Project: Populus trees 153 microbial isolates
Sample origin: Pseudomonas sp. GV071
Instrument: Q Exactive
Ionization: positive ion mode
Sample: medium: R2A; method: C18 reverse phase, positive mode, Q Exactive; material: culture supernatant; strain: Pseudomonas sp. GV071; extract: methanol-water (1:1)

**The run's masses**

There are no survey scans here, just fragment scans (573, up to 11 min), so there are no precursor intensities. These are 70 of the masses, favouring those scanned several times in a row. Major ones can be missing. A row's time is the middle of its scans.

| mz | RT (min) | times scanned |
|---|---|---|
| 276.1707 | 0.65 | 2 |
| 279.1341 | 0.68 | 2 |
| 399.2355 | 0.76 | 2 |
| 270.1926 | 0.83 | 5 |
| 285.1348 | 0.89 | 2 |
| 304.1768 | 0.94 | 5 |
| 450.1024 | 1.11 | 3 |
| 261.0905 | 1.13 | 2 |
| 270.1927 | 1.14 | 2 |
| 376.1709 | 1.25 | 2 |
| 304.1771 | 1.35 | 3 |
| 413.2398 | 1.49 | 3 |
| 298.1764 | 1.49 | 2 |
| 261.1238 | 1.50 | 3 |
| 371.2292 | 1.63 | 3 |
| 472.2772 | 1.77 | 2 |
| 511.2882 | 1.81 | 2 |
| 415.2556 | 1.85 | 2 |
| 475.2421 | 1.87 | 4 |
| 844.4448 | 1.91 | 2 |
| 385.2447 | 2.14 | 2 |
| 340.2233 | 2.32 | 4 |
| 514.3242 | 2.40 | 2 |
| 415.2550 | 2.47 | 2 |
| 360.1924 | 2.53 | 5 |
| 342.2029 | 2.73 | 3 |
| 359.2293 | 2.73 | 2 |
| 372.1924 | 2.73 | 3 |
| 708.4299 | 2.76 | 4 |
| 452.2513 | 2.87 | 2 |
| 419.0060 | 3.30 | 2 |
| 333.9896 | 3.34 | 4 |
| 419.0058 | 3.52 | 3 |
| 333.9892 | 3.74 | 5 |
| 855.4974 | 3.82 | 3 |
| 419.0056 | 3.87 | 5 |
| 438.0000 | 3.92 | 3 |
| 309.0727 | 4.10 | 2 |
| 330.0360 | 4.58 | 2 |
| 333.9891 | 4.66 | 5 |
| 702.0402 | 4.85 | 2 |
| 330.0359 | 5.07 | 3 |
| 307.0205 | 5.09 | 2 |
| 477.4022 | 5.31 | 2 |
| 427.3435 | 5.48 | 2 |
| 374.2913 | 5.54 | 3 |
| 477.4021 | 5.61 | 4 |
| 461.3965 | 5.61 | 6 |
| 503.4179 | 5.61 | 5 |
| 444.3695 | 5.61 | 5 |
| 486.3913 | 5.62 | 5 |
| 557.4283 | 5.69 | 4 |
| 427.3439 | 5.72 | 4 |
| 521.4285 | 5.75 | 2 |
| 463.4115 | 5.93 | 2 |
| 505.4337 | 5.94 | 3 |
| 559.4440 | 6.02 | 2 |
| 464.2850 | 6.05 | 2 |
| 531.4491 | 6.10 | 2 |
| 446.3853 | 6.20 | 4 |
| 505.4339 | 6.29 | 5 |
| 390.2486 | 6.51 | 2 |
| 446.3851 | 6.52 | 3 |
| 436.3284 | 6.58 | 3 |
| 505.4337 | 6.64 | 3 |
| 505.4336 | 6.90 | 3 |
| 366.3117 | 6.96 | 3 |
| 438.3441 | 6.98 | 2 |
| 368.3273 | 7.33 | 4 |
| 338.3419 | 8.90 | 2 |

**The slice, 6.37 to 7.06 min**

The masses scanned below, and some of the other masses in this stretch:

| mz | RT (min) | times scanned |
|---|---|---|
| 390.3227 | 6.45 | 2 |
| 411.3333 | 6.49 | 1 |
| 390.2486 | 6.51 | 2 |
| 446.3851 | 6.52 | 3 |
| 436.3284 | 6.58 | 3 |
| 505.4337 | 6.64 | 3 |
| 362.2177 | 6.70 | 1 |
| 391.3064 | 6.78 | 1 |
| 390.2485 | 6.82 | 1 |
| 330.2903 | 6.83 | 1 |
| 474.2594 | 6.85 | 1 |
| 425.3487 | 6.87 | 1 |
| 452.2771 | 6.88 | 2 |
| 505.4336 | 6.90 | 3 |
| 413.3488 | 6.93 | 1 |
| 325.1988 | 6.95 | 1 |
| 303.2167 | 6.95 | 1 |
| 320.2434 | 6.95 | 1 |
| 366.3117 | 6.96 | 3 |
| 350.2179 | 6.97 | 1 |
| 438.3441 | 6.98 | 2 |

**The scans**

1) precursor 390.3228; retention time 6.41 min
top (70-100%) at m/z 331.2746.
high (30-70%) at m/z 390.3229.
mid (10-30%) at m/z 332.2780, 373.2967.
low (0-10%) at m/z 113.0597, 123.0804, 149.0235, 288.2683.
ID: Ion formula probably C22H40N5O+. Confidence 0.79.
Peak formulas, by exact mass: 123.0804 C8H11O+ | 288.2683 C20H34N+ | 331.2746 C21H35N2O+ (loss of CH5N3) | 373.2967 C22H37N4O+ (loss of NH3) | 390.3229 C22H40N5O+ precursor

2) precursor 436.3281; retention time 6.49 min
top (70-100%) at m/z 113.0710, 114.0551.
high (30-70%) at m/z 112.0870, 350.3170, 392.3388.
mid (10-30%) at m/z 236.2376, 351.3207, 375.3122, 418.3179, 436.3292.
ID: Ion formula probably C23H42N5O3+. Confidence 0.79.
Peak formulas, by exact mass: 112.0870 C5H10N3+ | 113.0710 C5H9N2O+ | 114.0551 C5H8NO2+ | 236.2376 C16H30N+ | 350.3170 C21H40N3O+ (loss of C2H2N2O2) | 375.3122 C22H39N4O+ (loss of CH3NO2) | 392.3388 C22H42N5O+ (loss of CO2) | 418.3179 C23H40N5O2+ (loss of H2O) | 436.3292 C23H42N5O3+ precursor
Chance of each structure for C23H41N5O3 [M+H]+: NC(N)=NCC(=CC(=O)O)C(CCCCCCCCCCCCCO)NC1=NC=CC1 (23%) | something else (77%)

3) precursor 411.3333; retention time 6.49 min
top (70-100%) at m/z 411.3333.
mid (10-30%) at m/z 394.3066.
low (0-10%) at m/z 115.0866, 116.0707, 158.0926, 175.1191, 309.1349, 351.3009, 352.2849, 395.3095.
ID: Tentatively the lipid FA 16:1 amide of arginine (C22H42N4O3, [M+H]+). Confidence 0.64.
Peak formulas, by exact mass: 115.0866 C5H11N2O+ | 116.0707 C5H10NO2+ | 158.0926 C6H12N3O2+ | 175.1191 C6H15N4O2+ | 351.3009 C21H39N2O2+ (loss of CH4N2O) | 352.2849 C21H38NO3+ (loss of CH5N3) | 394.3066 C22H40N3O3+ (loss of NH3) | 411.3333 C22H43N4O3+ precursor

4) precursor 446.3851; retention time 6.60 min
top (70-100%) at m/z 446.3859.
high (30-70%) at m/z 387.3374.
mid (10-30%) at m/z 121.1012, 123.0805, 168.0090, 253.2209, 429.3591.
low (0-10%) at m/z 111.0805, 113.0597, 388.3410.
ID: Ion formula probably C26H48N5O+. Confidence 0.53.
Peak formulas, by exact mass: 111.0805 C7H11O+ | 121.1012 C9H13+ | 123.0805 C8H11O+ | 387.3374 C25H43N2O+ (loss of CH5N3) | 429.3591 C26H45N4O+ (loss of NH3) | 446.3859 C26H48N5O+ precursor

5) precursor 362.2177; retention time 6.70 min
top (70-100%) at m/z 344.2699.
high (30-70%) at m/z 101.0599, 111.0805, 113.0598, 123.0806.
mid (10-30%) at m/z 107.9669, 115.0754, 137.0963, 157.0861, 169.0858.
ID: Likely formula C17H28O7 ([M+NH4]+, ion C17H32NO7+). Confidence 0.72.
Peak formulas, by exact mass: 101.0599 C5H9O2+ | 111.0805 C7H11O+ | 113.0598 C6H9O2+ | 115.0754 C6H11O2+ | 123.0806 C8H11O+ | 137.0963 C9H13O+ | 157.0861 C8H13O3+ | 169.0858 C9H13O3+

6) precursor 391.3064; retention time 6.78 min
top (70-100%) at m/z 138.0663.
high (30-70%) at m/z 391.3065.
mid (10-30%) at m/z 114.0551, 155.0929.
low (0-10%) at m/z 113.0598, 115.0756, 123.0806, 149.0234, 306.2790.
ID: Formula candidates: C22H39N4O2+, score 0.78. The first would be C22H38N4O2 as [M+H]+. Assuming C22H39N4O2+: fragment formulas: 306.2790 C20H36NO+, 155.0929 C6H11N4O+, 138.0663 C6H8N3O+, 123.0806 C8H11O+, 115.0756 C6H11O2+, 114.0551 C5H8NO2+, 113.0598 C6H9O2+. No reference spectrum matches.

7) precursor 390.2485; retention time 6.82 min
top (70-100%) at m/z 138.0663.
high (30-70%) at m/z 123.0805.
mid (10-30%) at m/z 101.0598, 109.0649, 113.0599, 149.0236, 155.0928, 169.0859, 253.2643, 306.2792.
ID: Likely formula C19H32O7 ([M+NH4]+, ion C19H36NO7+). This scan alone may not settle the call. Confidence 0.75.
Peak formulas, by exact mass: 101.0598 C5H9O2+ | 109.0649 C7H9O+ | 113.0599 C6H9O2+ | 123.0805 C8H11O+ | 149.0236 C8H5O3+ | 169.0859 C9H13O3+

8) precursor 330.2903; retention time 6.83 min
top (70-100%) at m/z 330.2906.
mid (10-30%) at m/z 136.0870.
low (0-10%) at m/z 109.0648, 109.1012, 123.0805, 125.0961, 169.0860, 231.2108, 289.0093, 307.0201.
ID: Fragments with one fitting formula: 136.0870 C7H10N3+, 125.0961 C8H13O+, 123.0805 C8H11O+, 109.1012 C8H13+, 109.0648 C7H9O+. Formula: undetermined. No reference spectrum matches.

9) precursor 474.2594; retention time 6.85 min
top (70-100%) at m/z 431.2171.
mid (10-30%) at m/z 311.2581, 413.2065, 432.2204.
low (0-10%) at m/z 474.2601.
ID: Tentatively the lipid LPE 16:1 (C21H42NO7P, [M+Na]+). Confidence 0.52.
Peak formulas, by exact mass: 311.2581 C19H35O3+ | 413.2065 C19H35NaO6P+ (loss of C2H7NO) | 431.2171 C19H37NaO7P+ (loss of C2H5N) | 474.2601 C21H42NNaO7P+ precursor

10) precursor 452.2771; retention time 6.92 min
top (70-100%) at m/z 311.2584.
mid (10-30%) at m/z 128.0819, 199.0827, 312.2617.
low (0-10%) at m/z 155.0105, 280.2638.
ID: Elutes with scan 9, and together they fit one molecule, C21H42NO7P, as [M+Na]+ there and [M+H]+ here. [M+H]+ of LPE 16:1, C21H42NO7P (rule-based lipid annotation).
Peak formulas, by exact mass: 155.0105 C3H8O5P+ | 280.2638 C18H34NO+ | 311.2584 C19H35O3+

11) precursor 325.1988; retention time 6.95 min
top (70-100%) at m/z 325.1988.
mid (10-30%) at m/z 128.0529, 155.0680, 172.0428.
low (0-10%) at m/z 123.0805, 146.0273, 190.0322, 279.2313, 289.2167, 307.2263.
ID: Ion formula probably C16H30NaO5+. This scan alone may not settle the call.

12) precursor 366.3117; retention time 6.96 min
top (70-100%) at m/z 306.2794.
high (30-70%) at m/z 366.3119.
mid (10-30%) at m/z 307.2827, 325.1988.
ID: Likely formula C21H39N3O2 ([M+H]+, ion C21H40N3O2+). Confidence 0.86.
Peak formulas, by exact mass: 306.2794 C20H36NO+ (loss of CH4N2O) | 366.3119 C21H40N3O2+ precursor
Chance of each structure for C21H39N3O2 [M+H]+: C=C(CCC(C)C)C1CCC(C)(O)C2CCC(O)(CCNC(=N)N)C2C1 (in silico) (8%) | 2-[2-(carbamoylamino)ethenyl]octadec-9-enamide, CCCCCCCCC=CCCCCCCC(C=CNC(N)=O)C(N)=O (3%) | something else (89%)

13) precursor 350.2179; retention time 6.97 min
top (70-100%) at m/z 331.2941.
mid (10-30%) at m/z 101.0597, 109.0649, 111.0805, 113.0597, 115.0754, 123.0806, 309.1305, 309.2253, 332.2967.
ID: Fragments with one fitting formula: 123.0806 C8H11O+, 115.0754 C6H11O2+, 113.0597 C6H9O2+, 111.0805 C7H11O+, 109.0649 C7H9O+, 101.0597 C5H9O2+. Formula: undetermined. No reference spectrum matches.

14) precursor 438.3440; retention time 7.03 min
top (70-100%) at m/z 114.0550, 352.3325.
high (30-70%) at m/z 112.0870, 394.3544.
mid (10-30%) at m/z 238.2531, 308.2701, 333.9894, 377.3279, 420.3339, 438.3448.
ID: Ion formula probably C23H44N5O3+. Confidence 0.73.
Peak formulas, by exact mass: 112.0870 C5H10N3+ | 114.0550 C5H8NO2+ | 238.2531 C16H32N+ | 308.2701 C18H34N3O+ | 352.3325 C21H42N3O+ (loss of C2H2N2O2) | 377.3279 C22H41N4O+ (loss of CH3NO2) | 394.3544 C22H44N5O+ (loss of CO2) | 420.3339 C23H42N5O2+ (loss of H2O) | 438.3448 C23H44N5O3+ precursor

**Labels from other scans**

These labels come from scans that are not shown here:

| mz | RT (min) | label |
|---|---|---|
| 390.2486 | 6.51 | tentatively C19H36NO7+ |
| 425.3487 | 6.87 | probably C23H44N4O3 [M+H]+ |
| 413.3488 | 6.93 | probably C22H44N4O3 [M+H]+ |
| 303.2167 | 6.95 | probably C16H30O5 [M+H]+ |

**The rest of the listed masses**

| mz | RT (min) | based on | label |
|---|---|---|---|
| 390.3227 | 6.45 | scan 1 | tentatively C22H40N5O+ |
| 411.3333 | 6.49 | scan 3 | tentatively FA 16:1 amide of arginine, C22H42N4O3 [M+H]+ |
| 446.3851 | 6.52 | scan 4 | tentatively C26H48N5O+ |
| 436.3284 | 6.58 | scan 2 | tentatively C23H42N5O3+ |
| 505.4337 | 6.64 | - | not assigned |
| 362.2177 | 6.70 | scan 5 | probably C17H28O7 [M+NH4]+ |
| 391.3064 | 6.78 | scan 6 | not assigned |
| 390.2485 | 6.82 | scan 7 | probably C19H32O7 [M+NH4]+ |
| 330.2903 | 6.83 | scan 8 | not assigned |
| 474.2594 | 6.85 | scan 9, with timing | probably [M+Na]+ of the molecule that gives 452.2771 (LPE 16:1) |
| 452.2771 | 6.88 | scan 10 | LPE 16:1, C21H42NO7P [M+H]+ |
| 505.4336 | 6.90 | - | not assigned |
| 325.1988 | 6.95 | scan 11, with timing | probably [M+Na]+ of the molecule that gives 303.2167 (C16H30O5) |
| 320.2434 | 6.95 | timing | probably [M+NH4]+ of the molecule that gives 303.2167 (C16H30O5) |
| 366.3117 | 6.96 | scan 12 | probably C21H39N3O2 [M+H]+ |
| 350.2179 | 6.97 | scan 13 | not assigned |
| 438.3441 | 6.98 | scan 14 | tentatively C23H44N5O3+ |

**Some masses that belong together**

- At 6.88 min, 2 masses probably come from one molecule, LPE 16:1 (C21H42NO7P): 452.2771 [M+H]+ and 474.2594 [M+Na]+.
- At 6.95 min, 3 masses probably come from one molecule, C16H30O5: 303.2167 [M+H]+, 325.1988 [M+Na]+ and 320.2434 [M+NH4]+.